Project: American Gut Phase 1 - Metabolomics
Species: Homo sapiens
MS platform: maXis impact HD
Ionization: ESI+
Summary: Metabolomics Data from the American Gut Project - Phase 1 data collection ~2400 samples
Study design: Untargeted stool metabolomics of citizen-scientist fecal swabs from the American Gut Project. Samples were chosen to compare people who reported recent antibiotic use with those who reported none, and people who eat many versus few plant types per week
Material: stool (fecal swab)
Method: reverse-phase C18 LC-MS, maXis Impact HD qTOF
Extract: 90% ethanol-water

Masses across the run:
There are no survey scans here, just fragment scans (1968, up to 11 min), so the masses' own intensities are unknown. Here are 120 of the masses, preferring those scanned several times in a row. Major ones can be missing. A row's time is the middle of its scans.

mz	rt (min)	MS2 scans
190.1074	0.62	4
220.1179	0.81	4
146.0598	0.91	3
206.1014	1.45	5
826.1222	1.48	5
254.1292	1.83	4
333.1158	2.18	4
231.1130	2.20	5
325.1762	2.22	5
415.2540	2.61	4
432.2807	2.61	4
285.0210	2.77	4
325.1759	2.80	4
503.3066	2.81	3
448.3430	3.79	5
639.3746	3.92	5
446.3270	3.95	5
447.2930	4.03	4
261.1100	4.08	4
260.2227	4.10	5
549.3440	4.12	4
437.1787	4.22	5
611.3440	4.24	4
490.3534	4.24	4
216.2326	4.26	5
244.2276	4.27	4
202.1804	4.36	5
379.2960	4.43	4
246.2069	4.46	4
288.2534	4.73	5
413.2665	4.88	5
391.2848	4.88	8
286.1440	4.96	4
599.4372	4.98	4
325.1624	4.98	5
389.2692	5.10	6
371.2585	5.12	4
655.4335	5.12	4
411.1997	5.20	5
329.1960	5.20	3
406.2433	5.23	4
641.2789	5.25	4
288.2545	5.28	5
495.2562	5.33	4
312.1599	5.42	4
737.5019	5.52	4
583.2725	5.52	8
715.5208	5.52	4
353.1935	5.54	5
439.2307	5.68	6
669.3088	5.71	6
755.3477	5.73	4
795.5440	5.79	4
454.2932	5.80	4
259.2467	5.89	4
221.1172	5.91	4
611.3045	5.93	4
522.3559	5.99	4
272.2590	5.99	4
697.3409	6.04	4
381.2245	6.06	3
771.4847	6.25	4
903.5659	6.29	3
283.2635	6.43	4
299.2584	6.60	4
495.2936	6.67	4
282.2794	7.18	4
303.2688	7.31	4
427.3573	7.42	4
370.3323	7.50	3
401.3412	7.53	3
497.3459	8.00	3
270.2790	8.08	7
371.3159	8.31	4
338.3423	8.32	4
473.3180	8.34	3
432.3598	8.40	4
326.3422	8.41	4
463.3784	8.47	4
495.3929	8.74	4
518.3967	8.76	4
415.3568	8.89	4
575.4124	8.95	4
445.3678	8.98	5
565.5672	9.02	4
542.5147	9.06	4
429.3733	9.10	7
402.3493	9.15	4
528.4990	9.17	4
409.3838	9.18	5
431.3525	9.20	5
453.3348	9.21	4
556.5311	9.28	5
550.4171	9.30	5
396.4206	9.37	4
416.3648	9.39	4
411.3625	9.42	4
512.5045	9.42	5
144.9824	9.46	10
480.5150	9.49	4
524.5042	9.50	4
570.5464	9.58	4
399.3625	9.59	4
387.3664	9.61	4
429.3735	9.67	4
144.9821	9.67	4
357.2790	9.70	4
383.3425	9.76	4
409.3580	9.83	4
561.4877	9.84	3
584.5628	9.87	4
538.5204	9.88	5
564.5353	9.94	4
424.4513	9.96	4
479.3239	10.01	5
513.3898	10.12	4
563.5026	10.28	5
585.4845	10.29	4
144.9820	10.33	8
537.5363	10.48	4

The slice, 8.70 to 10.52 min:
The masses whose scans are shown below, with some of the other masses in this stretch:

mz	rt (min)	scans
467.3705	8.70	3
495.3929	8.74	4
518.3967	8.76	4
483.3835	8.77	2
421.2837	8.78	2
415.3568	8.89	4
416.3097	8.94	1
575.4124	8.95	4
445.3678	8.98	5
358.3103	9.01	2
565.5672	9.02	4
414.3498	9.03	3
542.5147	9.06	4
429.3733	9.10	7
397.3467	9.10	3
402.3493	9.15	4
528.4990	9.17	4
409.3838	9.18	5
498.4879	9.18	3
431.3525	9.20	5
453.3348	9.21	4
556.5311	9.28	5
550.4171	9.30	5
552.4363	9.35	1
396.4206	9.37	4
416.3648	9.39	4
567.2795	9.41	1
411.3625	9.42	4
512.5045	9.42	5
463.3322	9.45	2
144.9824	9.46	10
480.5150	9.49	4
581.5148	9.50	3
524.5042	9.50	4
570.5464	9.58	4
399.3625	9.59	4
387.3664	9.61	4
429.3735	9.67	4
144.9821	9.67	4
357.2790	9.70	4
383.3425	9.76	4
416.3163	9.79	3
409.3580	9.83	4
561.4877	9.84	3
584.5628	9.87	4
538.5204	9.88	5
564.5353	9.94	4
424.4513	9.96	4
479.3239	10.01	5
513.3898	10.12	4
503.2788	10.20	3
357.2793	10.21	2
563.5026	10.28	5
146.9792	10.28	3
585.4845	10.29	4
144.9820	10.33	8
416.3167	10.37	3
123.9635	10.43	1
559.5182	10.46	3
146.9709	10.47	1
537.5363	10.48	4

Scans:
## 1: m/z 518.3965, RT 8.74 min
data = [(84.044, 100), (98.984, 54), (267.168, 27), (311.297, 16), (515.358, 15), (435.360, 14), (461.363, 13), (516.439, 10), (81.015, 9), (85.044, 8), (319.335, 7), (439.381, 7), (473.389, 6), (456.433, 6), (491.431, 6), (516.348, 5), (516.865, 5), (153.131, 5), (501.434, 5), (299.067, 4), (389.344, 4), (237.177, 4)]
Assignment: Best ion formula, uncertain: C33H53NNaO2+. This ion alone may not settle the call.
Peaks:
- 461.363 C30H48NNaO+•
- 435.360 C29H48NaO+ (C4H5NO lost)
- 84.044 C4H6NO+

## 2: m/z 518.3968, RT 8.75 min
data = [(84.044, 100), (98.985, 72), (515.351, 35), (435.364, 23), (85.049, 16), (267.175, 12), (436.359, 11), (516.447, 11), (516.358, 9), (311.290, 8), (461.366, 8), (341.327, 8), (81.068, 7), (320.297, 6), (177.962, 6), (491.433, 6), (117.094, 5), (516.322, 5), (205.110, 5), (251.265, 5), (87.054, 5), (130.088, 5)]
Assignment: Best ion formula, uncertain: C33H53NNaO2+. This ion alone may not settle the call.
Peaks:
- 267.175 C19H23O+
- 84.044 C4H6NO+

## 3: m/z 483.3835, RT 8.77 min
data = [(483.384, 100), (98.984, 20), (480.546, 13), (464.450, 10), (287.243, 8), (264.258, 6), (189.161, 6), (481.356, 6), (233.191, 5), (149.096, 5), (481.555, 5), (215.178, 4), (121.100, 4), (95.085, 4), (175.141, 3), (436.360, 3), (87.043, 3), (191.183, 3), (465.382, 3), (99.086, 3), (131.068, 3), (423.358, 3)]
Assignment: Best ion formula, uncertain: C32H51O3+.

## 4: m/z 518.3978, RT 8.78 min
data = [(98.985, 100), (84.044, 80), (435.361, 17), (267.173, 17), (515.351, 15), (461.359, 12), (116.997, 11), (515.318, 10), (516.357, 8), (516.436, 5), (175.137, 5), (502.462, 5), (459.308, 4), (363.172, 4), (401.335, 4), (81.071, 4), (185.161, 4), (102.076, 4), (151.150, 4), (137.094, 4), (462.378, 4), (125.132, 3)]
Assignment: Best ion formula, uncertain: C33H53NNaO2+. This ion alone may not settle the call.
Peaks:
- 435.361 C31H47O+ (C2H6NNaO lost)
- 84.044 C4H6NO+

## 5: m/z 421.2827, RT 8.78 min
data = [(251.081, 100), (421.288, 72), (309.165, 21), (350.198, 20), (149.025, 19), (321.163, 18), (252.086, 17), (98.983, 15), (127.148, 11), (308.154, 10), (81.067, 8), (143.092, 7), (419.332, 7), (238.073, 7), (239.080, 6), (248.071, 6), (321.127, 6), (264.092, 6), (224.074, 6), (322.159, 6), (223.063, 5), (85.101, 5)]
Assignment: Small ions: 127.148 C9H19+, 85.101 C6H13+. No formula scored well. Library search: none.

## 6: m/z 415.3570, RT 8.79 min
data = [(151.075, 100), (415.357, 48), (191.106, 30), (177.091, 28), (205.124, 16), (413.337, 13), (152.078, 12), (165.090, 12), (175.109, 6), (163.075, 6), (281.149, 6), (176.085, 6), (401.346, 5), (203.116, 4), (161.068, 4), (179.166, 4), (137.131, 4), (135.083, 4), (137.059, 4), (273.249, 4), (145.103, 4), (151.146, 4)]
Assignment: Best ion formula, uncertain: C28H47O2+. A better scan would help confirm this.
Possible structures for C28H46O2 [M+H]+ (probability):
- CC(=CCCC(C)CCCC1(C)CCc2cc(O)c(C)c(C)c2O1)CCCC(C)C (0.09)
- CC(C)=CCCC(C)CCCC(C)CCCC1(C)CCc2cc(O)c(C)c(C)c2O1 (0.09)
- CC(=CCCC1(C)CCc2cc(O)c(C)c(C)c2O1)CCCC(C)CCCC(C)C (0.07)
- CC(=CCCC(C)CCCC1(C)CCc2c(C)c(O)cc(C)c2O1)CCCC(C)C (0.06)
- CC(C)=CCCC(C)CCCC(C)CCCC1(C)CCc2c(C)c(O)cc(C)c2O1 (0.05)
- not listed (0.64)
Peaks:
- 415.357 C28H47O2+ (precursor)
- 191.106 C12H15O2+
- 177.091 C11H13O2+
- 163.075 C10H11O2+
- 151.075 C9H11O2+

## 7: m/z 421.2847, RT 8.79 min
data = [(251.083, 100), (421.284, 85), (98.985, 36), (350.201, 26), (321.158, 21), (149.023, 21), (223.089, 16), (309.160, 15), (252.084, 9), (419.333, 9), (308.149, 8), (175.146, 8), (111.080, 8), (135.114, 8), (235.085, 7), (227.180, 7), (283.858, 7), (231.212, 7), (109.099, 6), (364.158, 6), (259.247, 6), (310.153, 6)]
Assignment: Likely formula C27H36N2O2 ([M+H]+, ion C27H37N2O2+).

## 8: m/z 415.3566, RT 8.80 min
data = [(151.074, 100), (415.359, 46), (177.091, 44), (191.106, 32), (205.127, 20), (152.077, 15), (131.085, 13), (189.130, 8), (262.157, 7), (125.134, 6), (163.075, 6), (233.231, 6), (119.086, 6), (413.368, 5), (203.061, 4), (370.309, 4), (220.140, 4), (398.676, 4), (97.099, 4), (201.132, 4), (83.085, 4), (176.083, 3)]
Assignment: Best ion formula, uncertain: C28H47O2+. A better scan would help confirm this.

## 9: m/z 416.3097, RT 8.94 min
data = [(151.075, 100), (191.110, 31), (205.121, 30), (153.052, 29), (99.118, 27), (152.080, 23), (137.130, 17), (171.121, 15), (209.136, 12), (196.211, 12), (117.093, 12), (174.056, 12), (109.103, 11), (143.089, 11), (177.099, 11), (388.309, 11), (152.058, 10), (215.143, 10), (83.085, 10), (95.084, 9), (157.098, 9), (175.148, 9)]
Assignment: Small ions: 157.098 C7H13N2O2+, 83.085 C6H11+. No formula scored well. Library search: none.

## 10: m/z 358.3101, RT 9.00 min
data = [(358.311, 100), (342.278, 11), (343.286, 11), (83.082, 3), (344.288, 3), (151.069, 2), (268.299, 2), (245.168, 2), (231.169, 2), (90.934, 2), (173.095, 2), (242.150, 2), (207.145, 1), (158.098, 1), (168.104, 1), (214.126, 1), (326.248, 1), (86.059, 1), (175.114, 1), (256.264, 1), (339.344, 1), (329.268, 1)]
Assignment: Best ion formula, uncertain: C24H40NO+. A better scan would help confirm this.

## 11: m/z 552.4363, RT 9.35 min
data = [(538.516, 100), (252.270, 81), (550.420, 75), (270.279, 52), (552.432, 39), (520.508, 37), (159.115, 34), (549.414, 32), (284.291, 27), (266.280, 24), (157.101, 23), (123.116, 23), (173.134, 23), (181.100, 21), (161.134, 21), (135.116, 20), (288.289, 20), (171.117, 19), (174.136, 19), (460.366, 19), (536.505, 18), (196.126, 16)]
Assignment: Small ions: 171.117 C13H15+, 157.101 C12H13+. No formula scored well. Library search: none.

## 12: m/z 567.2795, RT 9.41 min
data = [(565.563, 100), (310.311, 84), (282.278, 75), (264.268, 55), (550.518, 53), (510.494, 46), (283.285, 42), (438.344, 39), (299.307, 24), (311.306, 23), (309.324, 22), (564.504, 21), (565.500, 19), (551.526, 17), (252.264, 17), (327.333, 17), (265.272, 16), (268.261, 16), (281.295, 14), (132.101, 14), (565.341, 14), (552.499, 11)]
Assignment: Best ion formula, uncertain: C27H44NaO11+. This spectrum alone may not be enough to confirm it. Some main peaks are unassigned, so the spectrum may be mixed.

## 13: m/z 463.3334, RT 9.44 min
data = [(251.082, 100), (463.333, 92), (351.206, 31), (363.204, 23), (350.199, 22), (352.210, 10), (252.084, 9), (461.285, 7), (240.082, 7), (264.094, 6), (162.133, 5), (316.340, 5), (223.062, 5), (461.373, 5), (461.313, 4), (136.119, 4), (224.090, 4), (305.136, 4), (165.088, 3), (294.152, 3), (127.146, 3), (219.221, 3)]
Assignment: Best ion formula, uncertain: C30H43N2O2+. A better scan would help confirm this.
Possible structures for C30H42N2O2 [M+H]+ (probability):
- 1,4-bis(2-ethylhexylamino)anthracene-9,10-dione, CCCCC(CC)CNc1ccc(NCC(CC)CCCC)c2c1C(=O)c1ccccc1C2=O (0.11)
- 1,4-bis(octylamino)anthracene-9,10-dione, CCCCCCCCNc1ccc(NCCCCCCCC)c2c1C(=O)c1ccccc1C2=O (0.06)
- 1-(2-ethylhexylamino)-4-(octylamino)anthracene-9,10-dione, CCCCCCCCNc1ccc(NCC(CC)CCCC)c2c1C(=O)c1ccccc1C2=O (0.05)
- 1,5-bis(octylamino)anthracene-9,10-dione, CCCCCCCCNc1cccc2c1C(=O)c1cccc(NCCCCCCCC)c1C2=O (0.03)
- not listed (0.75)
Peaks:
- 463.333 C30H43N2O2+ (precursor)
- 350.199 C22H26N2O2+•
- 251.082 C15H11N2O2+

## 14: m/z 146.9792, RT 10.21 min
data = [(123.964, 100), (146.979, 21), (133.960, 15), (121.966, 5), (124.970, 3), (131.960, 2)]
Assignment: Likely inorganic or metal-containing ion.

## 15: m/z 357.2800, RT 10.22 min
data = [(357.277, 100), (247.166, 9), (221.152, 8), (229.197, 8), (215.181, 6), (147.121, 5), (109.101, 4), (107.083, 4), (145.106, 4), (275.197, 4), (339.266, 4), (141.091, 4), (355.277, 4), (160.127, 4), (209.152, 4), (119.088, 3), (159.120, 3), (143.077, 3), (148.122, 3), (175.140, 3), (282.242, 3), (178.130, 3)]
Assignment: The ion is C24H37O2+. A better scan would help confirm this.

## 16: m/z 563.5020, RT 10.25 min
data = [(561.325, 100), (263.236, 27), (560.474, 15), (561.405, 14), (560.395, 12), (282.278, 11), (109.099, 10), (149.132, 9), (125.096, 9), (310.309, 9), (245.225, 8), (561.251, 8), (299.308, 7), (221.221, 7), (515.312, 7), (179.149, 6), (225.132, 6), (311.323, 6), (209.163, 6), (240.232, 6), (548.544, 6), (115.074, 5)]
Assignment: The ion is C36H67O4+. A better scan would help confirm this. Some main peaks are unassigned, so the spectrum may be mixed.

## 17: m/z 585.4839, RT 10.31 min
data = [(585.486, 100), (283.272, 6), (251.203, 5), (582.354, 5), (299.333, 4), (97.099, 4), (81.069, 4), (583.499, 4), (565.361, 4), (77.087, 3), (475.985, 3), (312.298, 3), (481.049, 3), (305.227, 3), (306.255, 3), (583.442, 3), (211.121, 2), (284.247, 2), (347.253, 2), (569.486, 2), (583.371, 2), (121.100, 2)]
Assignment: Best ion formula, uncertain: C36H66NaO4+. This ion alone may not settle the call.

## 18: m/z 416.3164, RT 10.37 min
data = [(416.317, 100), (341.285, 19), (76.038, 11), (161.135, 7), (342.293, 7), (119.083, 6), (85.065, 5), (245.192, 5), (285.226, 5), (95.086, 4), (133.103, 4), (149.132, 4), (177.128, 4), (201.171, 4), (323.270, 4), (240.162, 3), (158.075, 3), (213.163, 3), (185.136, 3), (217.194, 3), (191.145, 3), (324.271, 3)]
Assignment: The ion is C26H42NO3+.

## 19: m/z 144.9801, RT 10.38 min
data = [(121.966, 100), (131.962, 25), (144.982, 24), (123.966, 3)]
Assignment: Likely inorganic or metal-containing ion. A better scan would help confirm this.

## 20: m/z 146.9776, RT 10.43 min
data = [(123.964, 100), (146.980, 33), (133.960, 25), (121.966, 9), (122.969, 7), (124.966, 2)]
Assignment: Likely inorganic or metal-containing ion.

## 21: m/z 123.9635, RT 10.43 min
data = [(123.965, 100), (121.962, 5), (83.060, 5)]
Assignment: Likely inorganic or metal-containing ion. A better scan would help confirm this.

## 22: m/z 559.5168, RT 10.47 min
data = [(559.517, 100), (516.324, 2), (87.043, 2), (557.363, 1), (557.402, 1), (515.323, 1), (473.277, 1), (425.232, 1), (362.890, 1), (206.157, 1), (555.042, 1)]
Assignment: Best ion formula, uncertain: C34H68N2NaO2+. This ion alone may not settle the call.

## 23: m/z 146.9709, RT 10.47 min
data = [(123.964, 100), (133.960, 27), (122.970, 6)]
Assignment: Likely inorganic or metal-containing ion. A better scan would help confirm this.

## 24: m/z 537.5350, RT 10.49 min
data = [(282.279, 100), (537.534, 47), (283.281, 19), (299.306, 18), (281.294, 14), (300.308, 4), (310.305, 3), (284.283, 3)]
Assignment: Tentatively N-[2-(hexadecanoylamino)ethyl]hexadecanamide, CCCCCCCCCCCCCCCC(=O)NCCNC(=O)CCCCCCCCCCCCCCC or a related isomer (C34H68N2O2, [M+H]+).
Peaks:
- 537.534 C34H69N2O2+ (precursor)
- 299.306 C18H39N2O+
- 282.279 C18H36NO+

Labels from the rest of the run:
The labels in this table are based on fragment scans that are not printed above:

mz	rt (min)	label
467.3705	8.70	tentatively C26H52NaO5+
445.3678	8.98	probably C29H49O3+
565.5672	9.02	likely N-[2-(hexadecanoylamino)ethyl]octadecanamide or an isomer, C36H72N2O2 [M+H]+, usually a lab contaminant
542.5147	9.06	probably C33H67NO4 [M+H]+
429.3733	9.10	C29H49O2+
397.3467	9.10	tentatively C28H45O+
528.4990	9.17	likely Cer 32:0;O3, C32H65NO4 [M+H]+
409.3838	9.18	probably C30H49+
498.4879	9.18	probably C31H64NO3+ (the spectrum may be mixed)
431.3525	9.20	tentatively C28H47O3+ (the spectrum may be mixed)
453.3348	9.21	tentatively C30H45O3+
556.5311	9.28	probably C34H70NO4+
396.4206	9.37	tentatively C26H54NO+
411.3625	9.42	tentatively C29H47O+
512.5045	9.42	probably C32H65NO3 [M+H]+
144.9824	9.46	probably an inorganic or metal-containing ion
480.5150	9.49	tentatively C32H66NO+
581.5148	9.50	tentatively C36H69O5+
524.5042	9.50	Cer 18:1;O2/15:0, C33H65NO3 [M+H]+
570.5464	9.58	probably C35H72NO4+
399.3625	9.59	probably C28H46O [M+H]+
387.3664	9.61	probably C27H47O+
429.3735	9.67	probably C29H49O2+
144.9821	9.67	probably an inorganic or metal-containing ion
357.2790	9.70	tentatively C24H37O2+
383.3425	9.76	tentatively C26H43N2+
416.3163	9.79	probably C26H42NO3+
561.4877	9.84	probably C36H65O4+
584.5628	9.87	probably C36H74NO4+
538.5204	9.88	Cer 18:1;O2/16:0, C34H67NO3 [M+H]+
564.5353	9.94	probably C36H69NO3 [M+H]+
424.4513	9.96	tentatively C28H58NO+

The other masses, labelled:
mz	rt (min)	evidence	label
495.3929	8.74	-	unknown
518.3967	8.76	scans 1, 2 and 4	tentatively C33H53NNaO2+
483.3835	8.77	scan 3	tentatively C32H51O3+
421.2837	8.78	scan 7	probably C27H36N2O2 [M+H]+
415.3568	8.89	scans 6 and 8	tentatively C28H47O2+
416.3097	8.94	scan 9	unknown
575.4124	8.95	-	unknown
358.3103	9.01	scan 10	tentatively C24H40NO+
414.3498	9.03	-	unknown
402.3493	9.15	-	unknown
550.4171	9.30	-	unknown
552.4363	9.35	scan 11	unknown
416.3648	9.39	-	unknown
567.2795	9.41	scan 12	tentatively C27H44NaO11+ (the spectrum may be mixed)
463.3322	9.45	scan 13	tentatively C30H43N2O2+
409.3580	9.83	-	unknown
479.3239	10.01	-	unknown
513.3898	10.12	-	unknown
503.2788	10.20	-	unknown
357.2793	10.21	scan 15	probably C24H37O2+
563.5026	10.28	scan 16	probably C36H67O4+ (the spectrum may be mixed)
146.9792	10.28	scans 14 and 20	probably an inorganic or metal-containing ion
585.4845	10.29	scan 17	tentatively C36H66NaO4+
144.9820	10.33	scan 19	probably an inorganic or metal-containing ion
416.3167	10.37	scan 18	probably C26H42NO3+
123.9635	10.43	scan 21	probably an inorganic or metal-containing ion
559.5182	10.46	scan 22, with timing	probably [M+Na]+ of the molecule that gives 537.5363 (tentatively N-[2-(hexadecanoylamino)ethyl]hexadecanamide or an isomer), usually a lab contaminant
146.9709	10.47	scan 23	probably an inorganic or metal-containing ion
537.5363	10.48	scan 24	tentatively N-[2-(hexadecanoylamino)ethyl]hexadecanamide or an isomer, C34H68N2O2 [M+H]+, usually a lab contaminant

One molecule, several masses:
- At 10.48 min, 2 masses probably come from one molecule, tentatively N-[2-(hexadecanoylamino)ethyl]hexadecanamide or an isomer (C34H68N2O2), usually a lab contaminant: 537.5363 [M+H]+ and 559.5182 [M+Na]+.